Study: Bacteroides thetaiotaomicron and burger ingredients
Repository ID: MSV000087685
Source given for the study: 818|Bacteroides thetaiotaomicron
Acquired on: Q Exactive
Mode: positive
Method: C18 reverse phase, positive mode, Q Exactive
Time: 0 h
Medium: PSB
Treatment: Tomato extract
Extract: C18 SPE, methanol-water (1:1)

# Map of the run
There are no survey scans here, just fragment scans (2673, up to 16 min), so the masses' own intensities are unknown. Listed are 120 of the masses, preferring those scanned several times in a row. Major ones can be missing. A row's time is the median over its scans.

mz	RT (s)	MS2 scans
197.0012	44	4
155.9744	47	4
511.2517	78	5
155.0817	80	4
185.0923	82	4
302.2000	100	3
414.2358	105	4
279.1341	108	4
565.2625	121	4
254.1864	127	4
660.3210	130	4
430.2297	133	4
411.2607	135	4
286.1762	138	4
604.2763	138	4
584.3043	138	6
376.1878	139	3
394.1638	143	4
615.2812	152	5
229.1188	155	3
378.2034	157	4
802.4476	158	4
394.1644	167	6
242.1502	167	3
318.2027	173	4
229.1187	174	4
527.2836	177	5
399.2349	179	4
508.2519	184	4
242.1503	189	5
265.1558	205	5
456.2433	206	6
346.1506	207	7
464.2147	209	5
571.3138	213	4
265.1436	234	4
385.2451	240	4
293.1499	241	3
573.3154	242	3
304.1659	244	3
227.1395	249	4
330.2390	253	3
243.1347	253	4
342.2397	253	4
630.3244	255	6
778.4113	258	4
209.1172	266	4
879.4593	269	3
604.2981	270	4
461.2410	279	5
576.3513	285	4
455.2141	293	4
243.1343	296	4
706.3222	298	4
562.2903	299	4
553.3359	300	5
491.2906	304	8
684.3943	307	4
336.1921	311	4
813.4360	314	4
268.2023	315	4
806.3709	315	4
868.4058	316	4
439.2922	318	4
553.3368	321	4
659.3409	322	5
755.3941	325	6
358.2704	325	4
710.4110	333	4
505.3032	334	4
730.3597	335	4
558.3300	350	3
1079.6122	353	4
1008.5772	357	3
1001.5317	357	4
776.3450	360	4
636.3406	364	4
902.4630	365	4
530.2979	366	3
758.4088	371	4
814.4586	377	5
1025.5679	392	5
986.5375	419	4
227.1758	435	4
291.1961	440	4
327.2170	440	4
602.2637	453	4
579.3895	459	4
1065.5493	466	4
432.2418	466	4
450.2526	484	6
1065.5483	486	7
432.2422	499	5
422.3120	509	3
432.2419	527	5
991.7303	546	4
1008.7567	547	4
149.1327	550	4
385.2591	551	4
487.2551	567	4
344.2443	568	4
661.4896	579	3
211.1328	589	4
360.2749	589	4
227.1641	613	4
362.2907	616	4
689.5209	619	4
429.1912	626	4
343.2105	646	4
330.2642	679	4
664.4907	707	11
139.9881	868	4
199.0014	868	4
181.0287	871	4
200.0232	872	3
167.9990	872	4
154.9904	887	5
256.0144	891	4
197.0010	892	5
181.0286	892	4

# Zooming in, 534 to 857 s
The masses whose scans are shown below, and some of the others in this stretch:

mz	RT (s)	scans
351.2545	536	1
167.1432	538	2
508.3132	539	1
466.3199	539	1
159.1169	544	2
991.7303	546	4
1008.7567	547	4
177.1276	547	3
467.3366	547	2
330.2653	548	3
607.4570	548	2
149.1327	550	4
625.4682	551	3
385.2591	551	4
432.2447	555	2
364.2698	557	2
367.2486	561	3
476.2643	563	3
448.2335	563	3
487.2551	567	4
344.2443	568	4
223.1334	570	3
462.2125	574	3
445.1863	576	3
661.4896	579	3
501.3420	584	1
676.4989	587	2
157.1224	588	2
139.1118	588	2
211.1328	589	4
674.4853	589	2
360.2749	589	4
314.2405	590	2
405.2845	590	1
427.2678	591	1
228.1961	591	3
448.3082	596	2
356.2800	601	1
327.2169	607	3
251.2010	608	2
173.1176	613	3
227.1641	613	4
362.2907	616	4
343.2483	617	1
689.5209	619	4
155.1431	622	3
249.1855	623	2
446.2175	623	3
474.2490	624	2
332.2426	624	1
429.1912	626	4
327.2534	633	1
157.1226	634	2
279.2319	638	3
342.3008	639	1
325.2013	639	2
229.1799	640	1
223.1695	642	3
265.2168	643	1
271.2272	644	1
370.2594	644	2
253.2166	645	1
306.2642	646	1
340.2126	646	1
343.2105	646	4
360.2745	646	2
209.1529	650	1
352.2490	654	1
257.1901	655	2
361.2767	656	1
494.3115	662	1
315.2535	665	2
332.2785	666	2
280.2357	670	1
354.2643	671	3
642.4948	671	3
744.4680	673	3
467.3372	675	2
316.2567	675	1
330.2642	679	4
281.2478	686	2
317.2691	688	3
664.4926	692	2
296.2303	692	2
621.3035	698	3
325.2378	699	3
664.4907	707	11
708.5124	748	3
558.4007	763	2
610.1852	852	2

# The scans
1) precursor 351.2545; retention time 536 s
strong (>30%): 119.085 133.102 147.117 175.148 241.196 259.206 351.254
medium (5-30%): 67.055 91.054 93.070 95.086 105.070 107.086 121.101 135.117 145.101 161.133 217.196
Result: Low-mass fragments fit 161.133 C12H17+, 147.117 C11H15+, 145.101 C11H13+, 135.117 C10H15+, 133.102 C10H13+, 121.101 C9H13+, 119.085 C9H11+, 107.086 C8H11+, 105.070 C8H9+, 95.086 C7H11+, 93.070 C7H9+, 91.054 C7H7+, 67.055 C5H7+. Often a marker: 91.054 (benzyl or tropylium); isomers are possible.

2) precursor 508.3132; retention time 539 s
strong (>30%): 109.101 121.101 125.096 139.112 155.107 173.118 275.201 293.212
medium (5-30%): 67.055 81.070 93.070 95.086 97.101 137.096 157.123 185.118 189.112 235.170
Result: Ion formula probably C24H46NO10+. (p = 0.74).
Annotated peaks: m/z 67.055 C5H7+; m/z 81.070 C6H9+; m/z 93.070 C7H9+; m/z 95.086 C7H11+; m/z 97.101 C7H13+; m/z 109.101 C8H13+; m/z 121.101 C9H13+; m/z 125.096 C8H13O+; m/z 137.096 C9H13O+; m/z 139.112 C9H15O+; m/z 155.107 C9H15O2+; m/z 157.123 C9H17O2+; m/z 173.118 C9H17O3+; m/z 185.118 C10H17O3+; m/z 189.112 C9H17O4+; m/z 235.170 C15H23O2+; m/z 275.201 C18H27O2+

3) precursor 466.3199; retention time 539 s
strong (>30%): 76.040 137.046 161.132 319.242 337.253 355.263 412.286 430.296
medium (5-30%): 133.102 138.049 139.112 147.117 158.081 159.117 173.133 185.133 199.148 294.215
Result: Low-mass fragments fit 173.133 C13H17+, 161.132 C12H17+, 159.117 C12H15+, 158.081 C7H12NO3+, 147.117 C11H15+, 139.112 C9H15O+, 137.046 C5H5N4O+, 133.102 C10H13+, 76.040 C2H6NO2+.

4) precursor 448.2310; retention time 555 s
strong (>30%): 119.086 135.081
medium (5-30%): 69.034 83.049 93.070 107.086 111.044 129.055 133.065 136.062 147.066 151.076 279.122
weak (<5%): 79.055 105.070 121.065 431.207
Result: C24H34NO7+; most likely C24H30O7 as [M+NH4]+. No structure assigned. (p = 0.77).
Annotated peaks: m/z 69.034 C4H5O+; m/z 83.049 C5H7O+; m/z 93.070 C7H9+; m/z 105.070 C8H9+; m/z 107.086 C8H11+; m/z 111.044 C6H7O2+; m/z 119.086 C9H11+; m/z 129.055 C6H9O3+; m/z 133.065 C9H9O+; m/z 135.081 C9H11O+; m/z 147.066 C6H11O4+; m/z 151.076 C9H11O2+; m/z 279.122 C15H19O5+

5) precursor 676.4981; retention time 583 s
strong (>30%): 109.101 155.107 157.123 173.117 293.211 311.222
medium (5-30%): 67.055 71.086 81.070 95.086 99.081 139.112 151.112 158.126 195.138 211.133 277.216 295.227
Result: Ion formula probably C36H70NO10+. (p = 0.50).
Annotated peaks: m/z 67.055 C5H7+; m/z 71.086 C5H11+; m/z 81.070 C6H9+; m/z 95.086 C7H11+; m/z 99.081 C6H11O+; m/z 109.101 C8H13+; m/z 139.112 C9H15O+; m/z 151.112 C10H15O+; m/z 155.107 C9H15O2+; m/z 157.123 C9H17O2+; m/z 173.117 C9H17O3+; m/z 195.138 C12H19O2+; m/z 211.133 C12H19O3+; m/z 277.216 C18H29O2+; m/z 293.211 C18H29O3+; m/z 295.227 C18H31O3+; m/z 311.222 C18H31O4+

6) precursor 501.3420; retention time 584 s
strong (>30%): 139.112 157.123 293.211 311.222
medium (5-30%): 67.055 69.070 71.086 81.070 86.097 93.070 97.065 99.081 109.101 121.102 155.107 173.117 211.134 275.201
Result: Formula candidates: C27H49O8+ 0.75. Assuming C27H49O8+: peaks explained: 311.222 C18H31O4+, 293.211 C18H29O3+, 275.201 C18H27O2+, 173.117 C9H17O3+, 157.123 C9H17O2+, 155.107 C9H15O2+, 139.112 C9H15O+, 121.102 C9H13+, 109.101 C8H13+, 99.081 C6H11O+, 97.065 C6H9O+, 93.070 C7H9+, 81.070 C6H9+, 71.086 C5H11+, 69.070 C5H9+, 67.055 C5H7+.

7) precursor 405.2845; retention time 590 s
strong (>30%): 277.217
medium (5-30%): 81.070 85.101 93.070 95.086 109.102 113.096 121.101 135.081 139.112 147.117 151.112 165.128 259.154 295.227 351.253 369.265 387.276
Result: Tentatively the lipid MG 18:1;O3 (C21H40O7, [M+H]+). (p = 0.53).
Annotated peaks: m/z 81.070 C6H9+; m/z 85.101 C6H13+; m/z 93.070 C7H9+; m/z 95.086 C7H11+; m/z 109.102 C8H13+; m/z 113.096 C7H13O+; m/z 121.101 C9H13+; m/z 135.081 C9H11O+; m/z 139.112 C9H15O+; m/z 147.117 C11H15+; m/z 151.112 C10H15O+; m/z 165.128 C11H17O+; m/z 259.154 C13H23O5+; m/z 277.217 C18H29O2+; m/z 295.227 C18H31O3+; m/z 351.253 C21H35O4+ (loss of 3 H2O); m/z 369.265 C21H37O5+ (loss of 2 H2O)

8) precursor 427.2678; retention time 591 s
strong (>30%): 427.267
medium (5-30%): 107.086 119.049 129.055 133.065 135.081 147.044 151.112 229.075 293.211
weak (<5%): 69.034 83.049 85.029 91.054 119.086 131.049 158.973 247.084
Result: Comes out with scan 7, and the two masses fit one molecule, C21H40O7, as [M+H]+ there and [M+Na]+ here. Going by this scan only: Low-mass fragments fit 151.112 C10H15O+, 135.081 C9H11O+, 129.055 C6H9O3+, 119.086 C9H11+, 107.086 C8H11+, 91.054 C7H7+, 85.029 C4H5O2+, 83.049 C5H7O+, 69.034 C4H5O+. Often a marker: 91.054 (benzyl or tropylium); isomers are possible.

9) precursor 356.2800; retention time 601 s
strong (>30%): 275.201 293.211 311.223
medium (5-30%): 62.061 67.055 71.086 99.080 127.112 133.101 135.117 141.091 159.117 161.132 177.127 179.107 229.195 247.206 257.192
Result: Composition C20H38NO4+; not identified further. (p = 0.91).
Annotated peaks: m/z 67.055 C5H7+; m/z 71.086 C5H11+; m/z 99.080 C6H11O+; m/z 127.112 C8H15O+; m/z 133.101 C10H13+; m/z 135.117 C10H15+; m/z 141.091 C8H13O2+; m/z 159.117 C12H15+; m/z 161.132 C12H17+; m/z 177.127 C12H17O+; m/z 179.107 C11H15O2+; m/z 229.195 C17H25+; m/z 247.206 C17H27O+; m/z 275.201 C18H27O2+; m/z 293.211 C18H29O3+; m/z 311.223 C18H31O4+ (loss of C2H7N)

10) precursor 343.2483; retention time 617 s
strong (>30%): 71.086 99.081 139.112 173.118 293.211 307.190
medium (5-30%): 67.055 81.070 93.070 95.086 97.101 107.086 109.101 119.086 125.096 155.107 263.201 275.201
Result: C19H35O5+; most likely C19H34O5 as [M+H]+. No structure assigned. (p = 0.94). Likely class: Fatty Acyls.
Annotated peaks: m/z 67.055 C5H7+; m/z 71.086 C5H11+; m/z 81.070 C6H9+; m/z 93.070 C7H9+; m/z 95.086 C7H11+; m/z 97.101 C7H13+; m/z 99.081 C6H11O+; m/z 107.086 C8H11+; m/z 109.101 C8H13+; m/z 119.086 C9H11+; m/z 125.096 C8H13O+; m/z 139.112 C9H15O+; m/z 155.107 C9H15O2+; m/z 173.118 C9H17O3+; m/z 263.201 C17H27O2+; m/z 275.201 C18H27O2+; m/z 293.211 C18H29O3+

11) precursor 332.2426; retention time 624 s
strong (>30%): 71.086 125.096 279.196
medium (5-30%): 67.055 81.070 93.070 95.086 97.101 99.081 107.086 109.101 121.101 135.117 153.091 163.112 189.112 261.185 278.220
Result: C17H34NO5+; most likely C17H30O5 as [M+NH4]+. No structure assigned. (p = 0.94).
Annotated peaks: m/z 67.055 C5H7+; m/z 71.086 C5H11+; m/z 81.070 C6H9+; m/z 93.070 C7H9+; m/z 95.086 C7H11+; m/z 97.101 C7H13+; m/z 99.081 C6H11O+; m/z 107.086 C8H11+; m/z 109.101 C8H13+; m/z 121.101 C9H13+; m/z 125.096 C8H13O+; m/z 135.117 C10H15+; m/z 153.091 C9H13O2+; m/z 163.112 C11H15O+; m/z 189.112 C9H17O4+; m/z 261.185 C17H25O2+; m/z 279.196 C17H27O3+ (loss of 2 H2O + NH3)

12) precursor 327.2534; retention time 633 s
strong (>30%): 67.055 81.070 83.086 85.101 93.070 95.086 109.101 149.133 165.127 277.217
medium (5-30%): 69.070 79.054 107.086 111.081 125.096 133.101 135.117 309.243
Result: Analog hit: FA 18:1;O methyl ester | [M+H-H2O]+ | delta +31.9898 | +O2. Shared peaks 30, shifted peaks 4. That gives C19H35O4+. Probably two more oxygens; the site is not known. The formula is firmer than the structure.
Annotated peaks: m/z 67.055 C5H7+; m/z 69.070 C5H9+; m/z 79.054 C6H7+; m/z 81.070 C6H9+; m/z 83.086 C6H11+; m/z 85.101 C6H13+; m/z 93.070 C7H9+; m/z 95.086 C7H11+; m/z 107.086 C8H11+; m/z 109.101 C8H13+; m/z 111.081 C7H11O+; m/z 125.096 C8H13O+; m/z 133.101 C10H13+; m/z 135.117 C10H15+; m/z 149.133 C11H17+; m/z 165.127 C11H17O+; m/z 277.217 C18H29O2+

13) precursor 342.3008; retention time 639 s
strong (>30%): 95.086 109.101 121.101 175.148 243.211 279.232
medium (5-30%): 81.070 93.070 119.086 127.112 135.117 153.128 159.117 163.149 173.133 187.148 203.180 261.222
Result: Ion formula probably C20H40NO3+. (p = 0.50).
Annotated peaks: m/z 81.070 C6H9+; m/z 93.070 C7H9+; m/z 95.086 C7H11+; m/z 109.101 C8H13+; m/z 119.086 C9H11+; m/z 121.101 C9H13+; m/z 127.112 C8H15O+; m/z 135.117 C10H15+; m/z 153.128 C10H17O+; m/z 159.117 C12H15+; m/z 163.149 C12H19+; m/z 173.133 C13H17+; m/z 175.148 C13H19+; m/z 187.148 C14H19+; m/z 243.211 C18H27+; m/z 261.222 C18H29O+; m/z 279.232 C18H31O2+

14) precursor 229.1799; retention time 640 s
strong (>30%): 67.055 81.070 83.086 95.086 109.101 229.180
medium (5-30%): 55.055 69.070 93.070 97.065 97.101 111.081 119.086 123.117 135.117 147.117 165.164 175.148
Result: Level 3: related to FA 18:2;O, with -C5H8 (-68.0626 Da). 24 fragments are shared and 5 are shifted. That gives C13H24O3 ([M+H]+). The link is tentative.
Annotated peaks: m/z 55.055 C4H7+; m/z 67.055 C5H7+; m/z 69.070 C5H9+; m/z 81.070 C6H9+; m/z 83.086 C6H11+; m/z 93.070 C7H9+; m/z 95.086 C7H11+; m/z 97.065 C6H9O+; m/z 97.101 C7H13+; m/z 109.101 C8H13+; m/z 111.081 C7H11O+; m/z 119.086 C9H11+; m/z 123.117 C9H15+; m/z 135.117 C10H15+; m/z 147.117 C11H15+; m/z 175.148 C13H19+ (loss of 3 H2O); m/z 229.180 precursor

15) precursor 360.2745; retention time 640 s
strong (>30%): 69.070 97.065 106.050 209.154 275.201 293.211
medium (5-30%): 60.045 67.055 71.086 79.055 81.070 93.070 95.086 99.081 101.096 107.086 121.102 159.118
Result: C19H38NO5+; most likely C19H37NO5 as [M+H]+. No structure assigned. (p = 0.73).
Annotated peaks: m/z 60.045 C2H6NO+; m/z 67.055 C5H7+; m/z 69.070 C5H9+; m/z 71.086 C5H11+; m/z 79.055 C6H7+; m/z 81.070 C6H9+; m/z 93.070 C7H9+; m/z 95.086 C7H11+; m/z 97.065 C6H9O+; m/z 99.081 C6H11O+; m/z 101.096 C6H13O+; m/z 106.050 C3H8NO3+; m/z 107.086 C8H11+; m/z 121.102 C9H13+; m/z 159.118 C12H15+; m/z 275.201 C18H27O2+; m/z 293.211 C18H29O3+

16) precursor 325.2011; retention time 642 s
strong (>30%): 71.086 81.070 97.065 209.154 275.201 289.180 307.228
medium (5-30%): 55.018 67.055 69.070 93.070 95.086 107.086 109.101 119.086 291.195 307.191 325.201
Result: Composition C18H29O5+; not identified further. (p = 1.00).
Annotated peaks: m/z 55.018 C3H3O+; m/z 67.055 C5H7+; m/z 69.070 C5H9+; m/z 71.086 C5H11+; m/z 81.070 C6H9+; m/z 93.070 C7H9+; m/z 95.086 C7H11+; m/z 97.065 C6H9O+; m/z 107.086 C8H11+; m/z 109.101 C8H13+; m/z 119.086 C9H11+; m/z 209.154 C13H21O2+; m/z 289.180 C18H25O3+ (loss of 2 H2O); m/z 307.191 C18H27O4+ (loss of H2O); m/z 325.201 precursor

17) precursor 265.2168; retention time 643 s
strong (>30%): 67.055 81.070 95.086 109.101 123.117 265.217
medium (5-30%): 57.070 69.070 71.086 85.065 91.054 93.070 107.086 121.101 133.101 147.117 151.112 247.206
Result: Composition C17H29O2+; not identified further. (p = 1.00).
Annotated peaks: m/z 57.070 C4H9+; m/z 67.055 C5H7+; m/z 69.070 C5H9+; m/z 71.086 C5H11+; m/z 81.070 C6H9+; m/z 85.065 C5H9O+; m/z 91.054 C7H7+; m/z 93.070 C7H9+; m/z 95.086 C7H11+; m/z 107.086 C8H11+; m/z 109.101 C8H13+; m/z 121.101 C9H13+; m/z 123.117 C9H15+; m/z 133.101 C10H13+; m/z 147.117 C11H15+; m/z 151.112 C10H15O+; m/z 247.206 C17H27O+ (loss of H2O); m/z 265.217 precursor

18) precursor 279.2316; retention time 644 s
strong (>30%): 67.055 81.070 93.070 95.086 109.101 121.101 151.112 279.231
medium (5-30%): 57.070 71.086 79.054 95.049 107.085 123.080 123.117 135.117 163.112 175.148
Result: Composition C18H31O2+; not identified further. (p = 1.00). Likely class: Fatty Acyls.
Annotated peaks: m/z 57.070 C4H9+; m/z 67.055 C5H7+; m/z 71.086 C5H11+; m/z 79.054 C6H7+; m/z 81.070 C6H9+; m/z 93.070 C7H9+; m/z 95.049 C6H7O+; m/z 95.086 C7H11+; m/z 107.085 C8H11+; m/z 109.101 C8H13+; m/z 121.101 C9H13+; m/z 123.080 C8H11O+; m/z 123.117 C9H15+; m/z 135.117 C10H15+; m/z 151.112 C10H15O+; m/z 163.112 C11H15O+; m/z 175.148 C13H19+; m/z 279.231 precursor

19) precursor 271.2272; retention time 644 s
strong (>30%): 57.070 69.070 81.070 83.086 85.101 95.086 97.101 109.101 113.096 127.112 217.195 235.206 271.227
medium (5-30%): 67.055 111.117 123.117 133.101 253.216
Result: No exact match. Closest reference: FA 16:1 ([M+H]+ 255.2319), shifted by +15.9949 (+O). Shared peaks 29, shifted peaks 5. So [M+H]+ of C16H30O3. The formula is firmer than the structure.
Annotated peaks: m/z 57.070 C4H9+; m/z 67.055 C5H7+; m/z 69.070 C5H9+; m/z 81.070 C6H9+; m/z 83.086 C6H11+; m/z 85.101 C6H13+; m/z 95.086 C7H11+; m/z 97.101 C7H13+; m/z 109.101 C8H13+; m/z 111.117 C8H15+; m/z 113.096 C7H13O+; m/z 123.117 C9H15+; m/z 127.112 C8H15O+; m/z 235.206 C16H27O+ (loss of 2 H2O); m/z 253.216 C16H29O2+ (loss of H2O); m/z 271.227 precursor

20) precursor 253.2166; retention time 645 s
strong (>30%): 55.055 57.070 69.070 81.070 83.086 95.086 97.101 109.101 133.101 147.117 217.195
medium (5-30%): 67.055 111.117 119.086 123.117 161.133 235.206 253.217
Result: Comes out with scan 19, and together they fit one molecule, C16H30O3, as [M+H]+ there and [M+H-H2O]+ here. The ion is then C16H29O2+.
Annotated peaks: m/z 55.055 C4H7+; m/z 57.070 C4H9+; m/z 67.055 C5H7+; m/z 69.070 C5H9+; m/z 81.070 C6H9+; m/z 83.086 C6H11+; m/z 95.086 C7H11+; m/z 97.101 C7H13+; m/z 109.101 C8H13+; m/z 111.117 C8H15+; m/z 119.086 C9H11+; m/z 123.117 C9H15+; m/z 133.101 C10H13+; m/z 217.195 C16H25+ (loss of 2 H2O); m/z 235.206 C16H27O+ (loss of H2O); m/z 253.217 precursor

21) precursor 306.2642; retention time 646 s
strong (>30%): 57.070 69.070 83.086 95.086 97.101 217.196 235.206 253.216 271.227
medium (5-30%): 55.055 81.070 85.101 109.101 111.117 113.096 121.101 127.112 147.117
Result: Tentatively 8,16-dihydroxyhexadecanoic acid, O=C(O)CCCCCCC(O)CCCCCCCCO or a related isomer (C16H32O4, [M+NH4]+). (p = 0.51). Likely class: Fatty Acyls.
Annotated peaks: m/z 55.055 C4H7+; m/z 57.070 C4H9+; m/z 69.070 C5H9+; m/z 81.070 C6H9+; m/z 83.086 C6H11+; m/z 85.101 C6H13+; m/z 95.086 C7H11+; m/z 97.101 C7H13+; m/z 109.101 C8H13+; m/z 111.117 C8H15+; m/z 113.096 C7H13O+; m/z 121.101 C9H13+; m/z 127.112 C8H15O+; m/z 147.117 C11H15+; m/z 217.196 C16H25+; m/z 235.206 C16H27O+; m/z 253.216 C16H29O2+ (loss of 2 H2O + NH3); m/z 271.227 C16H31O3+ (loss of H2O + NH3)

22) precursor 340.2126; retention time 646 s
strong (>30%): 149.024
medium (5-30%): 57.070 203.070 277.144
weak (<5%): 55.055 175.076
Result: C18H30NO5+; most likely C18H26O5 as [M+NH4]+. No structure assigned. (p = 0.96). Likely class: Benzene and substituted derivatives.
Annotated peaks: m/z 57.070 C4H9+; m/z 149.024 C8H5O3+; m/z 175.076 C11H11O2+; m/z 277.144 C16H21O4+

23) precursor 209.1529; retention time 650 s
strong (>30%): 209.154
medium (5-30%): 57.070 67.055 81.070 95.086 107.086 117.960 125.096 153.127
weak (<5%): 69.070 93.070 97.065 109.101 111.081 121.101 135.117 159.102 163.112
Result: Composition C13H21O2+; not identified further. (p = 1.00).
Annotated peaks: m/z 57.070 C4H9+; m/z 67.055 C5H7+; m/z 69.070 C5H9+; m/z 81.070 C6H9+; m/z 93.070 C7H9+; m/z 95.086 C7H11+; m/z 97.065 C6H9O+; m/z 107.086 C8H11+; m/z 109.101 C8H13+; m/z 111.081 C7H11O+ (loss of C6H10O); m/z 121.101 C9H13+ (loss of C4H8O2); m/z 125.096 C8H13O+ (loss of C5H8O); m/z 135.117 C10H15+ (loss of C3H6O2); m/z 153.127 C10H17O+ (loss of C3H4O); m/z 163.112 C11H15O+ (loss of C2H6O); m/z 209.154 precursor

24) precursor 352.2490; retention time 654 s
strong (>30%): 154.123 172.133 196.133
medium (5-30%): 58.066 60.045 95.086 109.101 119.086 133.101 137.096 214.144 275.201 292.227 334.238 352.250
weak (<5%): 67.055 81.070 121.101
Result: Ion formula probably C20H34NO4+. Another ion of the same compound would help confirm this. (p = 0.79).
Annotated peaks: m/z 58.066 C3H8N+; m/z 60.045 C2H6NO+; m/z 67.055 C5H7+; m/z 81.070 C6H9+; m/z 95.086 C7H11+; m/z 109.101 C8H13+; m/z 119.086 C9H11+; m/z 121.101 C9H13+; m/z 133.101 C10H13+; m/z 137.096 C9H13O+; m/z 154.123 C9H16NO+; m/z 172.133 C9H18NO2+; m/z 196.133 C11H18NO2+; m/z 214.144 C11H20NO3+; m/z 275.201 C18H27O2+ (loss of C2H7NO2); m/z 292.227 C18H30NO2+ (loss of C2H4O2); m/z 334.238 C20H32NO3+ (loss of H2O); m/z 352.250 precursor

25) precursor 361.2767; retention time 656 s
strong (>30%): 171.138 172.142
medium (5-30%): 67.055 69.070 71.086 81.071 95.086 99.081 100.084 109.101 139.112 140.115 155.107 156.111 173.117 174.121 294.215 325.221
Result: Ion formula probably C19H38NO5+. What was isolated is the M+1 isotope of that ion. (p = 0.59)

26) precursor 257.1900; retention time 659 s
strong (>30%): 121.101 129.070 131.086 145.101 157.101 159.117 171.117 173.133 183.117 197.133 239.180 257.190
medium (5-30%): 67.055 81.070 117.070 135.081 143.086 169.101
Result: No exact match. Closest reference: FA 18:3 ([M+H-H2O]+ 261.2213), shifted by -4.0313 (-H4). (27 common, 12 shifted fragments) Ion formula C18H25O+. Treat the relationship as a lead only.
Annotated peaks: m/z 67.055 C5H7+; m/z 81.070 C6H9+; m/z 117.070 C9H9+; m/z 121.101 C9H13+; m/z 129.070 C10H9+; m/z 131.086 C10H11+; m/z 135.081 C9H11O+; m/z 143.086 C11H11+; m/z 145.101 C11H13+; m/z 157.101 C12H13+; m/z 159.117 C12H15+ (loss of C6H10O); m/z 169.101 C13H13+ (loss of C5H12O); m/z 171.117 C13H15+ (loss of C5H10O); m/z 173.133 C13H17+ (loss of C5H8O); m/z 183.117 C14H15+ (loss of C4H10O); m/z 197.133 C15H17+ (loss of C3H8O); m/z 239.180 C18H23+ (loss of H2O); m/z 257.190 precursor

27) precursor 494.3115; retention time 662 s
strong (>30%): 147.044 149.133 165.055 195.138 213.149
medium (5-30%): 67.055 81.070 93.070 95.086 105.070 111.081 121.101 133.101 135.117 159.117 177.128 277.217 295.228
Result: C27H44NO7+; most likely C27H40O7 as [M+NH4]+. No structure assigned. (p = 0.97).
Annotated peaks: m/z 67.055 C5H7+; m/z 81.070 C6H9+; m/z 93.070 C7H9+; m/z 95.086 C7H11+; m/z 105.070 C8H9+; m/z 111.081 C7H11O+; m/z 121.101 C9H13+; m/z 133.101 C10H13+; m/z 135.117 C10H15+; m/z 147.044 C9H7O2+; m/z 149.133 C11H17+; m/z 159.117 C12H15+; m/z 165.055 C9H9O3+; m/z 177.128 C12H17O+; m/z 195.138 C12H19O2+; m/z 213.149 C12H21O3+; m/z 277.217 C18H29O2+; m/z 295.228 C18H31O3+

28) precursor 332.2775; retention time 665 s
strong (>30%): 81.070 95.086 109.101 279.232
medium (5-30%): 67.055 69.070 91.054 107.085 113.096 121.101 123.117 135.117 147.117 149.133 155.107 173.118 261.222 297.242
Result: Low-mass fragments fit 123.117 C9H15+, 121.101 C9H13+, 113.096 C7H13O+, 109.101 C8H13+, 107.085 C8H11+, 95.086 C7H11+, 91.054 C7H7+, 81.070 C6H9+, 69.070 C5H9+, 67.055 C5H7+. Often a marker: 91.054 (benzyl or tropylium); isomers are possible.

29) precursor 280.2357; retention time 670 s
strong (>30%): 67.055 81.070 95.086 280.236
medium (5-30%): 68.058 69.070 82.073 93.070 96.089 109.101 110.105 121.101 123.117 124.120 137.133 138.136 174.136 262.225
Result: Composition C18H31O2+; not identified further. (p = 0.98) Likely class: Fatty Acyls. What was isolated is the M+1 isotope of that ion.

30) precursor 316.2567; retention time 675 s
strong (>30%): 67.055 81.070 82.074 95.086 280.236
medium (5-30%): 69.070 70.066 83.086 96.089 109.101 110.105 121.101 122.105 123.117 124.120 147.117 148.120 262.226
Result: Neutral losses: 2 H2O to 280.236, 3 H2O to 262.226. Low-mass fragments fit 109.101 C8H13+, 95.086 C7H11+, 83.086 C6H11+, 81.070 C6H9+, 70.066 C4H8N+, 69.070 C5H9+, 67.055 C5H7+. Often a marker: 70.066 (proline immonium); isomers are possible.

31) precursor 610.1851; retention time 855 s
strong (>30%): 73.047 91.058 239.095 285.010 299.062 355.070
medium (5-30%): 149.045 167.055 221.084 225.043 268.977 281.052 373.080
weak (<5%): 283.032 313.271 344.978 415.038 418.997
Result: Likely siloxane background ion. (p = 0.95)

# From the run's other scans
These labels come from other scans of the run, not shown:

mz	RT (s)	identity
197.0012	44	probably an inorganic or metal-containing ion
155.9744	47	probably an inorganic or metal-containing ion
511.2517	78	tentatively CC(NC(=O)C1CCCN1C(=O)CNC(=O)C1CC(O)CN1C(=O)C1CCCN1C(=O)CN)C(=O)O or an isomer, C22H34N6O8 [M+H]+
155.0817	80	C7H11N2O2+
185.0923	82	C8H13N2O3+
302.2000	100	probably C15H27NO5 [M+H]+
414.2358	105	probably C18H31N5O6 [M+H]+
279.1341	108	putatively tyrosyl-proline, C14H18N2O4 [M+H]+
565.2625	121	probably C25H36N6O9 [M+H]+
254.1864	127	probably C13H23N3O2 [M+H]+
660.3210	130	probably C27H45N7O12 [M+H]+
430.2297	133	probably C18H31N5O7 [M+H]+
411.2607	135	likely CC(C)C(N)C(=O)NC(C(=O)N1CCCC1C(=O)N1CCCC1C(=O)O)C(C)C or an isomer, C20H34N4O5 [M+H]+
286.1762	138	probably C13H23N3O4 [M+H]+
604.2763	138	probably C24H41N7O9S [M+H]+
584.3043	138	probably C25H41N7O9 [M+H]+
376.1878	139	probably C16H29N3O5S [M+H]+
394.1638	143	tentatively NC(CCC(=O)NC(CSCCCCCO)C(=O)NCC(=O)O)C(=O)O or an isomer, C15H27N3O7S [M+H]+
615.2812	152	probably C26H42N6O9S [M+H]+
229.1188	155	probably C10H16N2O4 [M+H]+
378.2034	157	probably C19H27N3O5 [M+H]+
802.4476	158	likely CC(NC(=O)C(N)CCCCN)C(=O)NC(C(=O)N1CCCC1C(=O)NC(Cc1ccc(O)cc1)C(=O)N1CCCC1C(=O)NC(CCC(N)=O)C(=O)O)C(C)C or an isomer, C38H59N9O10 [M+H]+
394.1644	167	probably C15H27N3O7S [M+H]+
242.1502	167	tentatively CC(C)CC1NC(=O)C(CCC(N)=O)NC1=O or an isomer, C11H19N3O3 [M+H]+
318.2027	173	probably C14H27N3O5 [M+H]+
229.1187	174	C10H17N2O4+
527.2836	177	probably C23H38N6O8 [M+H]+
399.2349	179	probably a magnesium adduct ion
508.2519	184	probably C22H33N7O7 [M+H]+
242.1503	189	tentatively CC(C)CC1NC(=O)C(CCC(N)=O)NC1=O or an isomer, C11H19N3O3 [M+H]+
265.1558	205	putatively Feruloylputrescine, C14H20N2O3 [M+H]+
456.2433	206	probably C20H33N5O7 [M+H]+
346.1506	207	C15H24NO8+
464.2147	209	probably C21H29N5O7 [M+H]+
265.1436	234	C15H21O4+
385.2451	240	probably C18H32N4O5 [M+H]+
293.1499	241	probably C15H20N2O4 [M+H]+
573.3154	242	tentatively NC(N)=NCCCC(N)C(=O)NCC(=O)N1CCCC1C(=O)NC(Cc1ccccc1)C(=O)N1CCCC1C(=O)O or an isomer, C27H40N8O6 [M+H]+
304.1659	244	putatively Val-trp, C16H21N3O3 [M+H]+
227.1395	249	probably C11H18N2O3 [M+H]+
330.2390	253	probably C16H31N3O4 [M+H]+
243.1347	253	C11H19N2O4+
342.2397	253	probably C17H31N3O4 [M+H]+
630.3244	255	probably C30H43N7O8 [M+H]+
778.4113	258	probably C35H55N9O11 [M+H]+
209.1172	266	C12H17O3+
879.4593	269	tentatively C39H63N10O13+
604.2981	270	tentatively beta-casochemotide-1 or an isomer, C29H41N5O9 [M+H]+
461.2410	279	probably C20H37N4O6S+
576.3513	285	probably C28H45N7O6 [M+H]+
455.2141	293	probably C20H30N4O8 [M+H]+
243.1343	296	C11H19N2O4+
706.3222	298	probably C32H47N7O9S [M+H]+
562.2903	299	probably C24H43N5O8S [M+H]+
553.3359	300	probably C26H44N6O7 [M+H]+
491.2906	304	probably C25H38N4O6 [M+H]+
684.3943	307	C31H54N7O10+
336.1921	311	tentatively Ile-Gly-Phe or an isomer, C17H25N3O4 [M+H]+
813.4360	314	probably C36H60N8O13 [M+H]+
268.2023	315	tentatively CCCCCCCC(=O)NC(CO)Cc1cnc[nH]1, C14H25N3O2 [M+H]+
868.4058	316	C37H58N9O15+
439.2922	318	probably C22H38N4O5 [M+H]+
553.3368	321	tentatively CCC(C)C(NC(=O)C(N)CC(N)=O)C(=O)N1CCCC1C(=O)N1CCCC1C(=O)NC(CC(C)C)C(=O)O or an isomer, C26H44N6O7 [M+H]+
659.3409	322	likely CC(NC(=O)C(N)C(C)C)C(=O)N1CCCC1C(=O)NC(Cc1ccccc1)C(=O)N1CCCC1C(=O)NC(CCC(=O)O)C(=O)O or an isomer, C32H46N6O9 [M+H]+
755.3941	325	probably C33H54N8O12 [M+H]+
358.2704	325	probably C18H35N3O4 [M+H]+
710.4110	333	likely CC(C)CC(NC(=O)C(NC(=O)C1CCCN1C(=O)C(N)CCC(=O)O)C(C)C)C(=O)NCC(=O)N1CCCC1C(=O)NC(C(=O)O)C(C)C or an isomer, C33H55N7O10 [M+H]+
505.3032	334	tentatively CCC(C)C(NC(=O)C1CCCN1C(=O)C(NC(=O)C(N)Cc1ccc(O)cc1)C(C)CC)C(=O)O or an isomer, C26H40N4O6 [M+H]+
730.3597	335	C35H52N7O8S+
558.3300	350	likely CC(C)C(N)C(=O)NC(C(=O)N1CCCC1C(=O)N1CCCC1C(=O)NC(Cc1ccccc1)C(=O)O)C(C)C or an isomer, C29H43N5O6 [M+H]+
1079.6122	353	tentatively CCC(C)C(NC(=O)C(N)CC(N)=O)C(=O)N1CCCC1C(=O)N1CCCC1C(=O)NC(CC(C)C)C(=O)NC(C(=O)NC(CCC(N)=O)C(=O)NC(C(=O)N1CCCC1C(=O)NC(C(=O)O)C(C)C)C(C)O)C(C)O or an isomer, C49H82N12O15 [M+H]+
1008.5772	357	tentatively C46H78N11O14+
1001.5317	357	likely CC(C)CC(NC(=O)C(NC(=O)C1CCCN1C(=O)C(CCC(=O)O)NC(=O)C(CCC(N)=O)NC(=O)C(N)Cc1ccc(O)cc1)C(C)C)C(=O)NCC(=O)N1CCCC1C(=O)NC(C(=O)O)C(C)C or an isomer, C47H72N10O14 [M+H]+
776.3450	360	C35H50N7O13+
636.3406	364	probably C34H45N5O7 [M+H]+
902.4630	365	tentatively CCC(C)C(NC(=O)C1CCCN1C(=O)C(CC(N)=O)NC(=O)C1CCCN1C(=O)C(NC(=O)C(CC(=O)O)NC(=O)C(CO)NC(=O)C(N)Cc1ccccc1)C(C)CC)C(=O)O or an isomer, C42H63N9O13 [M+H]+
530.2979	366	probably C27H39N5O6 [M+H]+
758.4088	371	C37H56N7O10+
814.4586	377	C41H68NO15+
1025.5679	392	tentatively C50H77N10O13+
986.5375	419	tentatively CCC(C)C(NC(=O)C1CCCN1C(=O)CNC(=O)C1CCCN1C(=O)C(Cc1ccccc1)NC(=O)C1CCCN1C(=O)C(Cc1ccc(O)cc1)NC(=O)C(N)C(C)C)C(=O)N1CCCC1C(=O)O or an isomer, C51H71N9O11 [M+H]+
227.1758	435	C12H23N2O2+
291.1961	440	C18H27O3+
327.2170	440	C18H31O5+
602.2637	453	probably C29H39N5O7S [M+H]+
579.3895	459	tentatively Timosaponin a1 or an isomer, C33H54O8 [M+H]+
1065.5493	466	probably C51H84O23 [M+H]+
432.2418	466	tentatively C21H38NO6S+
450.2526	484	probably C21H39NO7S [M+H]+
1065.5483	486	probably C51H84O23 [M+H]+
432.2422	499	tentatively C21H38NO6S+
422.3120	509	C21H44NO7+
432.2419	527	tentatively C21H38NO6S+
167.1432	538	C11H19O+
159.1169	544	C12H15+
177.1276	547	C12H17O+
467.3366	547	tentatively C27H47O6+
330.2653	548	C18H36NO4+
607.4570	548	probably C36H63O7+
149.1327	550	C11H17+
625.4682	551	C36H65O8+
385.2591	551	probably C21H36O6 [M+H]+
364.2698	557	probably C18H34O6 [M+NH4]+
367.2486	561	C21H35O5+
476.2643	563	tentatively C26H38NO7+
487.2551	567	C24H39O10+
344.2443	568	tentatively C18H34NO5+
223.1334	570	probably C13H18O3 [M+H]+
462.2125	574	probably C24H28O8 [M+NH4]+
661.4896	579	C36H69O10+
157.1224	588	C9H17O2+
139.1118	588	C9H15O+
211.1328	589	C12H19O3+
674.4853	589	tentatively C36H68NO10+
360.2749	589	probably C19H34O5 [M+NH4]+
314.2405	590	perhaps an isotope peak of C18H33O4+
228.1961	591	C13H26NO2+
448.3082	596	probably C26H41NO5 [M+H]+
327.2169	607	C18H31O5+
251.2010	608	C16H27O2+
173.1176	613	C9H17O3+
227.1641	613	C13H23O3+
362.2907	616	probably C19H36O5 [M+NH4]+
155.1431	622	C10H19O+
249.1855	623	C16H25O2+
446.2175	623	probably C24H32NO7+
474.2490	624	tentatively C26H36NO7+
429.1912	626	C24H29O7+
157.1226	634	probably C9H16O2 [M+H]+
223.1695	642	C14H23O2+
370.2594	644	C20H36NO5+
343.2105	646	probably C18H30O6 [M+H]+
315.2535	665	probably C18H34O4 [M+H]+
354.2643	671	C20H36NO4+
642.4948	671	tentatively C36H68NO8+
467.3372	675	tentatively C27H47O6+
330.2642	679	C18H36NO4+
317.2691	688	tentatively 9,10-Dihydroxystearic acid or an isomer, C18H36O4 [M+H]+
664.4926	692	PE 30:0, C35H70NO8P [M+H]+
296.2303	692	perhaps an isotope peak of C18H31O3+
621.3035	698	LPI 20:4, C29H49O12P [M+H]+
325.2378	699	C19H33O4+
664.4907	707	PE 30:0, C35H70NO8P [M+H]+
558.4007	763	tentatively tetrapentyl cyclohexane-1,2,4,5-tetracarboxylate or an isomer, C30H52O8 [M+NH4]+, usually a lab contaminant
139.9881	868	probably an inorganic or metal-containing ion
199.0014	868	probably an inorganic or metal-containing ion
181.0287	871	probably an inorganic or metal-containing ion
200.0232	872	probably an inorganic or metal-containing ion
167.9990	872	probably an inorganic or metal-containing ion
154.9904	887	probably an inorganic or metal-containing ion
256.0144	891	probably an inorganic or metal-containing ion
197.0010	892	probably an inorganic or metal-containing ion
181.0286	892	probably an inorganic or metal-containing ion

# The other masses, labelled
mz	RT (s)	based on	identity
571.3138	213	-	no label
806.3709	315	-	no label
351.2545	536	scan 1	no label
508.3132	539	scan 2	tentatively C24H46NO10+
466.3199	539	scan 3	no label
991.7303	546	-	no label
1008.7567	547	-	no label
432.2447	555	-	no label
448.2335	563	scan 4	probably C24H30O7 [M+NH4]+
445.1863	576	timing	probably [M+H]+ of the molecule that gives 462.2125 (C24H28O8)
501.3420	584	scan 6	no label
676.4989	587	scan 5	tentatively C36H70NO10+
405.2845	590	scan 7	tentatively MG 18:1;O3, C21H40O7 [M+H]+
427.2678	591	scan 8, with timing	probably [M+Na]+ of the molecule that gives 405.2845 (tentatively MG 18:1;O3)
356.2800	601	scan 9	C20H38NO4+
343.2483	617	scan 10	probably C19H34O5 [M+H]+
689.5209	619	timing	probably [2M+H]+ of the molecule that gives 362.2907 (C19H36O5)
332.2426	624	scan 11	probably C17H30O5 [M+NH4]+
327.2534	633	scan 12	C19H35O4+
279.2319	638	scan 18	C18H31O2+
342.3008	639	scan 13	tentatively C20H40NO3+
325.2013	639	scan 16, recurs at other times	C18H29O5+ (perhaps background, or a peak's tail)
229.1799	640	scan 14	probably C13H24O3 [M+H]+
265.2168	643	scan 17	C17H29O2+
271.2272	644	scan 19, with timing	probably [M+H-H2O]+ of the molecule that gives 306.2642 (tentatively 8,16-dihydroxyhexadecanoic acid or an isomer)
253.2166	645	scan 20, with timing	probably [M+H-2H2O]+ of the molecule that gives 306.2642 (tentatively 8,16-dihydroxyhexadecanoic acid or an isomer)
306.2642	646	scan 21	tentatively 8,16-dihydroxyhexadecanoic acid or an isomer, C16H32O4 [M+NH4]+
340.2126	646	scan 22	probably C18H26O5 [M+NH4]+
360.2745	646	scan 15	probably C19H37NO5 [M+H]+
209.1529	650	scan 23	C13H21O2+
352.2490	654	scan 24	tentatively C20H34NO4+
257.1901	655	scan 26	C18H25O+
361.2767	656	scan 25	perhaps an isotope peak of C19H38NO5+
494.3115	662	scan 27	probably C27H40O7 [M+NH4]+
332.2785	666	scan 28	no label
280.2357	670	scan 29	perhaps an isotope peak of C18H31O2+
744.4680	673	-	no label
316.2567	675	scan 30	no label
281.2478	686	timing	probably [M+H-2H2O]+ of the molecule that gives 317.2691 (tentatively 9,10-Dihydroxystearic acid or an isomer)
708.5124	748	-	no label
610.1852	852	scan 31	probably a siloxane background ion

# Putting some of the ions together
- At 574 s, 2 masses probably come from one molecule, C24H28O8: 462.2125 [M+NH4]+ and 445.1863 [M+H]+.
- At 590 s, 2 masses probably come from one molecule, tentatively MG 18:1;O3 (C21H40O7): 405.2845 [M+H]+ and 427.2678 [M+Na]+.
- At 616 s, 2 masses probably come from one molecule, C19H36O5: 362.2907 [M+NH4]+ and 689.5209 [2M+H]+.
- At 646 s, 3 masses probably come from one molecule, tentatively 8,16-dihydroxyhexadecanoic acid or an isomer (C16H32O4): 306.2642 [M+NH4]+, 271.2272 [M+H-H2O]+ and 253.2166 [M+H-2H2O]+.
- At 688 s, 2 masses probably come from one molecule, tentatively 9,10-Dihydroxystearic acid or an isomer (C18H36O4): 317.2691 [M+H]+ and 281.2478 [M+H-2H2O]+.